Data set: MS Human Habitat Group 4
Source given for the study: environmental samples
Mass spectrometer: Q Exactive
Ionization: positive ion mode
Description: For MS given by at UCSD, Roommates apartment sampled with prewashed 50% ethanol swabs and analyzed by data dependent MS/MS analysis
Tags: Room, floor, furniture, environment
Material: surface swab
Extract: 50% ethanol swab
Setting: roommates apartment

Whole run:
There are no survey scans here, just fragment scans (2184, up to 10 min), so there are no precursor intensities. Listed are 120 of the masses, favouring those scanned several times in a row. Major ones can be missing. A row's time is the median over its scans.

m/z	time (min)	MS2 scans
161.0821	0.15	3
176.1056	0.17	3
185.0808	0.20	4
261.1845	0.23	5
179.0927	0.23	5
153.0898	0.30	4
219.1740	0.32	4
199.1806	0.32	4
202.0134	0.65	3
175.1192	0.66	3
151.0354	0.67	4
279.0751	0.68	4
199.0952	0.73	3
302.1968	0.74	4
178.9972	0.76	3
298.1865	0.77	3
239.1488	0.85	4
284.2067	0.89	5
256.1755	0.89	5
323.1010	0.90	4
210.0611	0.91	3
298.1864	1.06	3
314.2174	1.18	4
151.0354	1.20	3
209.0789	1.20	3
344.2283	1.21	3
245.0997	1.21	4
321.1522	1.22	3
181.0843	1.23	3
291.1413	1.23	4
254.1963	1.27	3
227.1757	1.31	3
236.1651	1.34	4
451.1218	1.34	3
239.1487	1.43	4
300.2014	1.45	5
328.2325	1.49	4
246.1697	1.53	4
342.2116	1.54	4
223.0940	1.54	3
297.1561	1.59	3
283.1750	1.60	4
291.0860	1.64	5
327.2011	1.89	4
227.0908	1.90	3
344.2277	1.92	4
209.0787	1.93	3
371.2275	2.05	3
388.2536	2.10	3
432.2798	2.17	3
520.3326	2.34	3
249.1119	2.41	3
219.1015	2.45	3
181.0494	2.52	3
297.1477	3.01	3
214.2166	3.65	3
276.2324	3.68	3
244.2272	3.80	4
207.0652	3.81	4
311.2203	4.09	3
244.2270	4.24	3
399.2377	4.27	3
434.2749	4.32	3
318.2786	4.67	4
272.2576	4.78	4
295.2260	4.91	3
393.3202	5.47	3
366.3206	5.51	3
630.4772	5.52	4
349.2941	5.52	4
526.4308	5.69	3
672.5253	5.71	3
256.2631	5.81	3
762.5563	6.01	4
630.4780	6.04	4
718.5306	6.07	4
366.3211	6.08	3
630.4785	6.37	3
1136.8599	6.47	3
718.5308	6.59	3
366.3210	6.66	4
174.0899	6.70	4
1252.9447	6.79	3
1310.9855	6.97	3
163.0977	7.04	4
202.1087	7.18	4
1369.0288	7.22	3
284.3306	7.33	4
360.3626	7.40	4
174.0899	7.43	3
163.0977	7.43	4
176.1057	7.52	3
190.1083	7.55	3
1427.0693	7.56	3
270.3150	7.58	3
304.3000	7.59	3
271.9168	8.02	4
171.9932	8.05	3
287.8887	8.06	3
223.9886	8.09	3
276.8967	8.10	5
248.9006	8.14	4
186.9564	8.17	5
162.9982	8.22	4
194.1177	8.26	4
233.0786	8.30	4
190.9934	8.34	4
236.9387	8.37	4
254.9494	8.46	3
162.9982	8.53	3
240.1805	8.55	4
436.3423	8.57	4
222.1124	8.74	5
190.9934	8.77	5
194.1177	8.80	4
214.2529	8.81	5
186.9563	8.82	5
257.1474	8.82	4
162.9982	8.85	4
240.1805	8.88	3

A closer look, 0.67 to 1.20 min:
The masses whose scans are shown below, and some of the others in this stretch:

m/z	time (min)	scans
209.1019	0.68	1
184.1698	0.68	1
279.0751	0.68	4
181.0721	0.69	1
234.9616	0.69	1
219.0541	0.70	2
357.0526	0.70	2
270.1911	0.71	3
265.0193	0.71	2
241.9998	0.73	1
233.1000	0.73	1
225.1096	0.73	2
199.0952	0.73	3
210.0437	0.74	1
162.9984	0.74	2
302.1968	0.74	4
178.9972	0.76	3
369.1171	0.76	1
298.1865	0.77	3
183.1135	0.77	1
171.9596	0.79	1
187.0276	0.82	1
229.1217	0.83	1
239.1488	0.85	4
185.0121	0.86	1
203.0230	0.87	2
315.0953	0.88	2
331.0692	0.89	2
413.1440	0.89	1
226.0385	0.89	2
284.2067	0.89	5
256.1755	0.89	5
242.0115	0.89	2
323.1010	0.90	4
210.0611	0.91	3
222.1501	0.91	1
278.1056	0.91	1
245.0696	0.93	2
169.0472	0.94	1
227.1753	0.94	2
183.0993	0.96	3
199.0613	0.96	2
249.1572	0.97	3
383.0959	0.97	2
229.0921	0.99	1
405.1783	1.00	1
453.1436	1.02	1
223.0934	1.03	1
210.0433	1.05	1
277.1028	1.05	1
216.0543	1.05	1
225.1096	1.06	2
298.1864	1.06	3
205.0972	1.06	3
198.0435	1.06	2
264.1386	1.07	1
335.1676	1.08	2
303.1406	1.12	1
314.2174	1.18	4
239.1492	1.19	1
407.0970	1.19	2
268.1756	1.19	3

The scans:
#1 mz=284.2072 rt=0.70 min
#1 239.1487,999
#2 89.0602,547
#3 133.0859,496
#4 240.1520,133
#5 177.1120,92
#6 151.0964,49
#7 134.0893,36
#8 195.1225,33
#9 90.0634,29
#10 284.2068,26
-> [M+NH4]+ of C12H26O6; best candidate, uncertain: 3,6,9,12,15-Pentaoxaheptadecan-1-ol, CCOCCOCCOCCOCCOCCO. (p = 0.55). Likely class: Organooxygen compounds.
Chance of each structure for C12H26O6 [M+NH4]+: 3,6,9,12,15-Pentaoxaheptadecan-1-ol, CCOCCOCCOCCOCCOCCO: 0.55 | something else: 0.45
Annotated peaks: m/z 89.0602 C4H9O2+ | m/z 151.0964 C6H15O4+ | m/z 239.1487 C10H23O6+ | m/z 284.2068 C12H30NO6+ (precursor)

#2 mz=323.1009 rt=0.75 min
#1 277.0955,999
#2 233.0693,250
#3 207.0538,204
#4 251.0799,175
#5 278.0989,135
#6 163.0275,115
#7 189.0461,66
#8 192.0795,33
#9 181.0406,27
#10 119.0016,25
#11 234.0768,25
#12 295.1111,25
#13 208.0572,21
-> Reads as metal adduct ion. (p = 0.51)

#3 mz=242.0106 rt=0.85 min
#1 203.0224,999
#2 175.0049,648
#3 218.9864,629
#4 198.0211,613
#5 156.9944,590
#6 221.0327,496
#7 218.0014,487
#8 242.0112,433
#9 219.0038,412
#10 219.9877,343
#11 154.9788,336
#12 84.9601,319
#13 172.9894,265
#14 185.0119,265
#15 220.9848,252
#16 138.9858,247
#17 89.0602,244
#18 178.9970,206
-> Likely iron adduct ion: FeC9H11N2ONa+. (p = 0.79)

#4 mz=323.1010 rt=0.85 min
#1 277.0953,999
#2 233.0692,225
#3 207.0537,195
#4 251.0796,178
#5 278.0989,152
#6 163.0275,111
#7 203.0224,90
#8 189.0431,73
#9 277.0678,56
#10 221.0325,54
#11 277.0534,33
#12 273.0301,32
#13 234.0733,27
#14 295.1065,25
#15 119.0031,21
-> Reads as metal adduct ion. (p = 0.51)

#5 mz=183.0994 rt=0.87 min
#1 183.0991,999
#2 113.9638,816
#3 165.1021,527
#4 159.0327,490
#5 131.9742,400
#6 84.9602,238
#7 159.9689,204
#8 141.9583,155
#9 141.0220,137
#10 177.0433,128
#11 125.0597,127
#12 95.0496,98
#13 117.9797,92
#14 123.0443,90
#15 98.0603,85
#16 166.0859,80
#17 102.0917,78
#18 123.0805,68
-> Ion formula probably C6H11N6O+. This scan alone may not settle the call. Much of the strong signal is not assigned to this ion.

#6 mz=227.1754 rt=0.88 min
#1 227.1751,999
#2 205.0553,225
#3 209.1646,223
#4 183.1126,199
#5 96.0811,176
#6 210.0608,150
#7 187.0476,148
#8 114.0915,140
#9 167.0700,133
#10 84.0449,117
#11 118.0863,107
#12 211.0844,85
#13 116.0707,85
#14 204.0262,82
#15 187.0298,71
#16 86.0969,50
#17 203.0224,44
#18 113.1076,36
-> Ion formula probably C12H23N2O2+.

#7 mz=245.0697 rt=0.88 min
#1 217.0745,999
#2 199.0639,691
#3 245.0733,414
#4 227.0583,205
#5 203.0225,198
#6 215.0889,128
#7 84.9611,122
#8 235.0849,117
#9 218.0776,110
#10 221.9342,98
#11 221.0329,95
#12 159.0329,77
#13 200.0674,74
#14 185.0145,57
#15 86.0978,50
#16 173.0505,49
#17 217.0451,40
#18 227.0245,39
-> Reads as metal adduct ion. (p = 0.85)

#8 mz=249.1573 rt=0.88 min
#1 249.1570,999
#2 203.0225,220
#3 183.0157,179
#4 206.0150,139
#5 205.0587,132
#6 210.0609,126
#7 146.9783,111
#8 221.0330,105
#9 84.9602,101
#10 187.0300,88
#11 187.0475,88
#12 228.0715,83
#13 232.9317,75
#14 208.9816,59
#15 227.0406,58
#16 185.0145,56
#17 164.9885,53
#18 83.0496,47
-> Ion formula probably C12H22N2NaO2+. This scan alone may not settle the call. Much of the strong signal is not assigned to this ion.

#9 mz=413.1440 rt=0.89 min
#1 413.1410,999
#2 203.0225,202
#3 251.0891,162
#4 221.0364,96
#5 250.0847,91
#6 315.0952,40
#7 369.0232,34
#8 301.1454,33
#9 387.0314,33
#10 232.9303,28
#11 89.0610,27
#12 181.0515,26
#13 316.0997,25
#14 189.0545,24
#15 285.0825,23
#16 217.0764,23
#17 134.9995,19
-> The ion is C17H26NaO10+. This scan alone may not settle the call.

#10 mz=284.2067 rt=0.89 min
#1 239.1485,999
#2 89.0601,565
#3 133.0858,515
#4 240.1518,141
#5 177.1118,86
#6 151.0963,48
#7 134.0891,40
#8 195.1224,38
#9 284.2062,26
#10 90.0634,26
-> [M+NH4]+ of C12H26O6; best candidate, uncertain: 3,6,9,12,15-Pentaoxaheptadecan-1-ol, CCOCCOCCOCCOCCOCCO. (p = 0.55). Likely class: Organooxygen compounds.
Chance of each structure for C12H26O6 [M+NH4]+: 3,6,9,12,15-Pentaoxaheptadecan-1-ol, CCOCCOCCOCCOCCOCCO: 0.55 | something else: 0.45
Annotated peaks: m/z 89.0601 C4H9O2+ | m/z 151.0963 C6H15O4+ | m/z 239.1485 C10H23O6+ | m/z 284.2062 C12H30NO6+ (precursor)

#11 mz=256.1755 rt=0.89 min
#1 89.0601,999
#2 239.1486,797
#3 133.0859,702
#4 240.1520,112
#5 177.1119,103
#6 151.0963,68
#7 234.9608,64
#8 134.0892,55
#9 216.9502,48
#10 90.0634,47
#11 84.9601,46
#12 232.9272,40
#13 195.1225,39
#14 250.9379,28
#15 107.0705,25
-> Likely pentaethylene glycol, OCCOCCOCCOCCOCCO (C10H22O6, [M+NH4]+). (p = 0.90). Likely class: Organooxygen compounds.
Chance of each structure for C10H22O6 [M+NH4]+: pentaethylene glycol, OCCOCCOCCOCCOCCO: 0.90 | something else: 0.10
Annotated peaks: m/z 89.0601 C4H9O2+ (piece *CCOCCO) | m/z 151.0963 C6H15O4+ (piece *OCCOCCOCCO) | m/z 177.1119 C8H17O4+ (piece *CCOCCOCCOCCO) | m/z 239.1486 C10H23O6+

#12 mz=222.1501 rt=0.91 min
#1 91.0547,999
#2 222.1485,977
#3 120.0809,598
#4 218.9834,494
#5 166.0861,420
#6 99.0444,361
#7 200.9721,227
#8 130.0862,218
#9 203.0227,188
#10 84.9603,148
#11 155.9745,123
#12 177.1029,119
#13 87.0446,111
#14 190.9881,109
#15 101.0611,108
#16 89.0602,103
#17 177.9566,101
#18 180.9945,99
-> Ion formula probably C13H20NO2+. (p = 0.85).
Annotated peaks: m/z 87.0446 C4H7O2+ | m/z 91.0547 C7H7+ | m/z 99.0444 C5H7O2+ | m/z 120.0809 C8H10N+ | m/z 130.0862 C6H12NO2+ | m/z 166.0861 C9H12NO2+ | m/z 222.1485 C13H20NO2+ (precursor)

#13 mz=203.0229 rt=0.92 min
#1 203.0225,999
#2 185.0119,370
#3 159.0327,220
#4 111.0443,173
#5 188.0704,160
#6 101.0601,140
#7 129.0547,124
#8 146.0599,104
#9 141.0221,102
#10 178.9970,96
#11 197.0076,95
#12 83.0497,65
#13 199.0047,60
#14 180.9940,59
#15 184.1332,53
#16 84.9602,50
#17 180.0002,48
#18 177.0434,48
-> Losses from the precursor: H2O to 185.0119, CO2 to 159.0327. Small ions: 129.0547 C6H9O3+, 111.0443 C6H7O2+, 83.0497 C5H7O+. No formula scored well. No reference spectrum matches.

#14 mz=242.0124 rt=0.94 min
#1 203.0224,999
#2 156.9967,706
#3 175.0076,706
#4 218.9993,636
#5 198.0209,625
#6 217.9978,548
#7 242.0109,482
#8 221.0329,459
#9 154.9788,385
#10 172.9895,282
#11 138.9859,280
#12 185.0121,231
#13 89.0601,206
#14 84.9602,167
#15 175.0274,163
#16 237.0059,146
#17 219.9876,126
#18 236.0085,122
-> Likely iron adduct ion: FeC9H11N2ONa+. (p = 0.79)

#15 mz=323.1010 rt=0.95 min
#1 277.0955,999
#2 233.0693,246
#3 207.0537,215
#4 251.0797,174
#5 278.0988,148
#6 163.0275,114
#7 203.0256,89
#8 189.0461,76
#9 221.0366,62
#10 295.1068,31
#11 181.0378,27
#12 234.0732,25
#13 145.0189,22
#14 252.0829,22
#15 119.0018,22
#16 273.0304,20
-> Reads as metal adduct ion. (p = 0.51)

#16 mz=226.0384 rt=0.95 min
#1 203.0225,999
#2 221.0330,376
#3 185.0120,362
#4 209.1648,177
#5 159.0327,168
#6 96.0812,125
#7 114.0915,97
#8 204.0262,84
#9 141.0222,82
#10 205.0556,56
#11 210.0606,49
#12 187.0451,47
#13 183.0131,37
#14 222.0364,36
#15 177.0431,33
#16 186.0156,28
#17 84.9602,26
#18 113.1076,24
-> No formula scored well. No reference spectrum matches.

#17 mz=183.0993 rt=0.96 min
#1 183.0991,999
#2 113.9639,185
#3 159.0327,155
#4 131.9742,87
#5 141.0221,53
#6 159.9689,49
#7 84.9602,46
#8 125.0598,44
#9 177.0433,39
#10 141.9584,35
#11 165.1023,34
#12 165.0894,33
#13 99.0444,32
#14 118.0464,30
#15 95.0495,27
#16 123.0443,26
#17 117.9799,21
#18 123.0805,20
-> Ion formula probably C6H11N6O+.

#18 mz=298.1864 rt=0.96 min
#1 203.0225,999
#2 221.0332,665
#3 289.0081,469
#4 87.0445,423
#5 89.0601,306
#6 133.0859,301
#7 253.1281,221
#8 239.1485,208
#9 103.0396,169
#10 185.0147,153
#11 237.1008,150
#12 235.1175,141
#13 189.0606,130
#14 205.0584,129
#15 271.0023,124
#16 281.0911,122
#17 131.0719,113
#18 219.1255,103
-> Ion formula probably C12H28NO7+. This scan alone may not settle the call. Much of the strong signal is not assigned to this ion.

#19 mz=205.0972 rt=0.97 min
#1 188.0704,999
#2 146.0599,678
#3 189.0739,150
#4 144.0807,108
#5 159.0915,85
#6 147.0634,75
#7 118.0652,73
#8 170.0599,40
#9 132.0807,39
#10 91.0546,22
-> [M+H]+, C11H12N2O2, NC(Cc1c[nH]c2ccccc12)C(=O)O, Tryptophan [level 2] The spectrum does not separate it from O=C(O)CNCc1c[nH]c2ccccc12. (Indoles and derivatives).
Annotated peaks: m/z 118.0652 C8H8N+ | m/z 132.0807 C9H10N+ | m/z 144.0807 C10H10N+ | m/z 146.0599 C9H8NO+ | m/z 159.0915 C10H11N2+ | m/z 170.0599 C11H8NO+ | m/z 188.0704 C11H10NO2+

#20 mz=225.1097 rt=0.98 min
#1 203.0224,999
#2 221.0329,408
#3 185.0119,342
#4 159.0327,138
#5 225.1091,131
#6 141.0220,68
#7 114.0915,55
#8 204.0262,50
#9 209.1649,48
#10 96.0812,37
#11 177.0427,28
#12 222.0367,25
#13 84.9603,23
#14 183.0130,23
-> Ion formula probably C10H18NaO4+. This scan alone may not settle the call. Much of the strong signal is not assigned to this ion.

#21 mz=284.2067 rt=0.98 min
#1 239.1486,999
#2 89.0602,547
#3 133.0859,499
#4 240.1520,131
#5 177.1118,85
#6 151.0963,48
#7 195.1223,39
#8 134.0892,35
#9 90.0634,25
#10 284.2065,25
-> [M+NH4]+ of C12H26O6; best candidate, uncertain: 3,6,9,12,15-Pentaoxaheptadecan-1-ol, CCOCCOCCOCCOCCOCCO. (p = 0.55). Likely class: Organooxygen compounds.
Chance of each structure for C12H26O6 [M+NH4]+: 3,6,9,12,15-Pentaoxaheptadecan-1-ol, CCOCCOCCOCCOCCOCCO: 0.55 | something else: 0.45
Annotated peaks: m/z 89.0602 C4H9O2+ | m/z 151.0963 C6H15O4+ | m/z 239.1486 C10H23O6+ | m/z 284.2065 C12H30NO6+ (precursor)

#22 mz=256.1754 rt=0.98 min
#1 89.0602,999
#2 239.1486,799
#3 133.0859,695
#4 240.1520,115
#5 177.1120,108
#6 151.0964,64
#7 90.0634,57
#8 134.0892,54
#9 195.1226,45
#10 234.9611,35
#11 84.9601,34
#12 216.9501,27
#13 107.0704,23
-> Best structure, with high confidence: pentaethylene glycol, OCCOCCOCCOCCOCCO (C10H22O6, [M+NH4]+). (p = 0.91). Likely class: Organooxygen compounds.
Chance of each structure for C10H22O6 [M+NH4]+: pentaethylene glycol, OCCOCCOCCOCCOCCO: 0.91 | something else: 0.09
Annotated peaks: m/z 89.0602 C4H9O2+ (piece *CCOCCO) | m/z 151.0964 C6H15O4+ (piece *OCCOCCOCCO) | m/z 177.1120 C8H17O4+ (piece *CCOCCOCCOCCO) | m/z 195.1226 C8H19O5+ (piece *OCCOCCOCCOCCO) | m/z 239.1486 C10H23O6+

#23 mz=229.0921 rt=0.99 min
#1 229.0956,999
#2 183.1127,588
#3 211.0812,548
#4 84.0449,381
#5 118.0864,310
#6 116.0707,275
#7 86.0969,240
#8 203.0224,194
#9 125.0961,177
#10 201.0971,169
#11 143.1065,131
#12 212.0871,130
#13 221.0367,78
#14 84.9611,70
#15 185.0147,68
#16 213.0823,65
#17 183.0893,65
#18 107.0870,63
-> Losses from the precursor: H2O to 211.0812, CO to 201.0971. Small ions: 118.0864 C5H12NO2+, 116.0707 C5H10NO2+, 84.0449 C4H6NO+. No formula scored well. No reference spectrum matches.

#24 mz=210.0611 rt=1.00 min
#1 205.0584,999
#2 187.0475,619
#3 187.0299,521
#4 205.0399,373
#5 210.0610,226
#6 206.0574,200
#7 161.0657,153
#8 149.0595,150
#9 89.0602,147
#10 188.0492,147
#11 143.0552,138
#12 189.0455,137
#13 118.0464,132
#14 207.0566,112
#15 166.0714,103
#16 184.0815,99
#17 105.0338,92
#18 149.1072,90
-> Losses from the precursor: CO2 to 166.0714. No formula scored well. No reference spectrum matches.

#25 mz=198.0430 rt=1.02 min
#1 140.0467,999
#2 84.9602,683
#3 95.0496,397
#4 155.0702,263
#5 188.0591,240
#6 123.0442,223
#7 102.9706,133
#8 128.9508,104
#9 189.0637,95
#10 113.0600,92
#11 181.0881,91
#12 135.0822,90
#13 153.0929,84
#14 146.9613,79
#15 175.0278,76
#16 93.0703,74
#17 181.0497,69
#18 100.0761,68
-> Small ions: 123.0442 C7H7O2+, 100.0761 C5H10NO+, 95.0496 C6H7O+, 93.0703 C7H9+. No formula scored well. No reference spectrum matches.

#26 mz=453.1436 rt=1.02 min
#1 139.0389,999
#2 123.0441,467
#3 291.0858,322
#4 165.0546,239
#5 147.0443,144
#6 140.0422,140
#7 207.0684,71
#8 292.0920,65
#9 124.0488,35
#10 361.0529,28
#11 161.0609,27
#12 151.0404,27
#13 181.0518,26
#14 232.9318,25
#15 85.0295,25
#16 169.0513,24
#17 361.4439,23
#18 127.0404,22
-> Small ions: 139.0389 C7H7O3+, 123.0441 C7H7O2+. No formula scored well. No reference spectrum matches.

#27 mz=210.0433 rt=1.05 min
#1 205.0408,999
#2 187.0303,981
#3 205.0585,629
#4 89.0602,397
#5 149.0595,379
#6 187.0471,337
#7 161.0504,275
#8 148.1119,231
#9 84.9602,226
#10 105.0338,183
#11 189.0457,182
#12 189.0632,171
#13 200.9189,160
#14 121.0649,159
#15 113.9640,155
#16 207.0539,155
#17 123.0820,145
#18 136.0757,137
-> Small ions: 121.0649 C8H9O+, 89.0602 C4H9O2+. No formula scored well. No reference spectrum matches.

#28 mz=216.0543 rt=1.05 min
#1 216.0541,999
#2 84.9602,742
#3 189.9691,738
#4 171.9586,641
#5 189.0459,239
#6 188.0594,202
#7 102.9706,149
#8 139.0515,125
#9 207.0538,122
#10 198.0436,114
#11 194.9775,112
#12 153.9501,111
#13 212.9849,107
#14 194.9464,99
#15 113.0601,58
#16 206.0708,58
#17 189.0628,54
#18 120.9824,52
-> Losses from the precursor: H2O to 198.0436, CO to 188.0594. Small ions: 113.0601 C6H9O2+. No formula scored well. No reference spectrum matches.

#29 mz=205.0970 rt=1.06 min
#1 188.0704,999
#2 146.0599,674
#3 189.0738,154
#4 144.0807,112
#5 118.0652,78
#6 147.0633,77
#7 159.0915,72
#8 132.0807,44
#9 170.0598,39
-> Level 2: Tryptophan | C11H12N2O2 | [M+H]+ | NC(Cc1c[nH]c2ccccc12)C(=O)O Could also be O=C(O)CNCc1c[nH]c2ccccc12. Compound class: Indoles and derivatives.
Annotated peaks: m/z 118.0652 C8H8N+ | m/z 132.0807 C9H10N+ | m/z 144.0807 C10H10N+ | m/z 146.0599 C9H8NO+ | m/z 159.0915 C10H11N2+ | m/z 170.0598 C11H8NO+ | m/z 188.0704 C11H10NO2+

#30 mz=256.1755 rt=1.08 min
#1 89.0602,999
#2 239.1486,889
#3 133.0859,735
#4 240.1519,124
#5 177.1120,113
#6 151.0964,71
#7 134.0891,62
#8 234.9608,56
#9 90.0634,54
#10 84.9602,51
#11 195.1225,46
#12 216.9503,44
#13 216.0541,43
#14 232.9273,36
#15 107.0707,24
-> Best structure, with high confidence: pentaethylene glycol, OCCOCCOCCOCCOCCO (C10H22O6, [M+NH4]+). (p = 0.90).
Chance of each structure for C10H22O6 [M+NH4]+: pentaethylene glycol, OCCOCCOCCOCCOCCO: 0.90 | something else: 0.10
Annotated peaks: m/z 89.0602 C4H9O2+ (piece *CCOCCO) | m/z 151.0964 C6H15O4+ (piece *OCCOCCOCCO) | m/z 177.1120 C8H17O4+ (piece *CCOCCOCCOCCO) | m/z 195.1225 C8H19O5+ (piece *OCCOCCOCCOCCO) | m/z 239.1486 C10H23O6+

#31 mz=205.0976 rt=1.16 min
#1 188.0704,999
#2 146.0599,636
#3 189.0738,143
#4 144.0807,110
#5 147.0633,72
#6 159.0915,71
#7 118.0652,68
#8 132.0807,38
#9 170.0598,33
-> Level 2: Tryptophan | C11H12N2O2 | [M+H]+ | O=C(O)C(N)Cc1c[nH]c2ccccc12 The spectrum does not separate it from O=C(O)CNCc1c[nH]c2ccccc12.
Annotated peaks: m/z 118.0652 C8H8N+ | m/z 132.0807 C9H10N+ | m/z 144.0807 C10H10N+ | m/z 146.0599 C9H8NO+ | m/z 159.0915 C10H11N2+ | m/z 170.0598 C11H8NO+ | m/z 188.0704 C11H10NO2+

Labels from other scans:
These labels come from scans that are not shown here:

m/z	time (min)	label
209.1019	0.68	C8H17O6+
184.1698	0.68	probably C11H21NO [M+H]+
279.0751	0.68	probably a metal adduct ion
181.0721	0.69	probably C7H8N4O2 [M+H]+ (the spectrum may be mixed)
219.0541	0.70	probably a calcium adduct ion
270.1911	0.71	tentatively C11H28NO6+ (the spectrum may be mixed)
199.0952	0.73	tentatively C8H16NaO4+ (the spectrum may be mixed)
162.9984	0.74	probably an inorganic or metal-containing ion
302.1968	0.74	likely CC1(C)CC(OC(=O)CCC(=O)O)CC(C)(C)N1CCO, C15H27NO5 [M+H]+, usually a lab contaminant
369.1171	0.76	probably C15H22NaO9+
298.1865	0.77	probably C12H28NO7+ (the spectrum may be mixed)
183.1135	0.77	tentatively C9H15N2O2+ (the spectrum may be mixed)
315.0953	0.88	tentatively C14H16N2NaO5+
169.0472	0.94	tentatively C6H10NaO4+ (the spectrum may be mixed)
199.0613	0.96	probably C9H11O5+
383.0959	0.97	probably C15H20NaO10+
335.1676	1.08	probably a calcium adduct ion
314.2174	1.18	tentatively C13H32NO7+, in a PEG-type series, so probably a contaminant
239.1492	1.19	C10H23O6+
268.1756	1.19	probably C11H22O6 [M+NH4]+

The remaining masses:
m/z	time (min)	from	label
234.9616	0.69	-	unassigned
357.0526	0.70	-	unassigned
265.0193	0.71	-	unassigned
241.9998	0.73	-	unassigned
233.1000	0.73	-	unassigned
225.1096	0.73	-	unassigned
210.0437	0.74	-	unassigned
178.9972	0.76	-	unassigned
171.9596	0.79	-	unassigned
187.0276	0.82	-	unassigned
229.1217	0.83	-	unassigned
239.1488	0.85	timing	probably [M+H]+ of the molecule that gives 256.1755 (likely pentaethylene glycol), usually a lab contaminant
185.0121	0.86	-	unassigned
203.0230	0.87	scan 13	unassigned
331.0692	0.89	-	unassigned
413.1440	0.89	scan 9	probably C17H26NaO10+
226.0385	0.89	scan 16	unassigned
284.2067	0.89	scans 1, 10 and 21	tentatively 3,6,9,12,15-Pentaoxaheptadecan-1-ol, C12H26O6 [M+NH4]+, usually a lab contaminant
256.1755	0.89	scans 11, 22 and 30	likely pentaethylene glycol, C10H22O6 [M+NH4]+, usually a lab contaminant
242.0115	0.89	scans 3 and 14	probably an iron adduct ion
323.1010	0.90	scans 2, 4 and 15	probably a metal adduct ion
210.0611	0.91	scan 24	unassigned
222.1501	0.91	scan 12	tentatively C13H20NO2+
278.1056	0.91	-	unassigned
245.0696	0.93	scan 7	probably a metal adduct ion
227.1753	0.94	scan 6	tentatively C12H23N2O2+
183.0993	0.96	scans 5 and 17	tentatively C6H11N6O+ (the spectrum may be mixed)
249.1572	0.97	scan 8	tentatively C12H22N2NaO2+ (the spectrum may be mixed)
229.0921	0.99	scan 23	unassigned
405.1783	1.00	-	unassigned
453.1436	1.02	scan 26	unassigned
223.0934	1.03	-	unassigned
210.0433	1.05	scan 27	unassigned
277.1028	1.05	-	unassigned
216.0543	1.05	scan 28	unassigned
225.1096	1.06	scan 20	tentatively C10H18NaO4+ (the spectrum may be mixed)
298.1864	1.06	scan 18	tentatively C12H28NO7+ (the spectrum may be mixed)
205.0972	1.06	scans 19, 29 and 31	putatively Tryptophan or an isomer, C11H12N2O2 [M+H]+
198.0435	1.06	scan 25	unassigned
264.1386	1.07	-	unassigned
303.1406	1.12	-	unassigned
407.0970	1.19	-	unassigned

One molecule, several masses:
- At 0.89 min, 2 masses probably come from one molecule, likely pentaethylene glycol (C10H22O6), usually a lab contaminant: 256.1755 [M+NH4]+ and 239.1488 [M+H]+.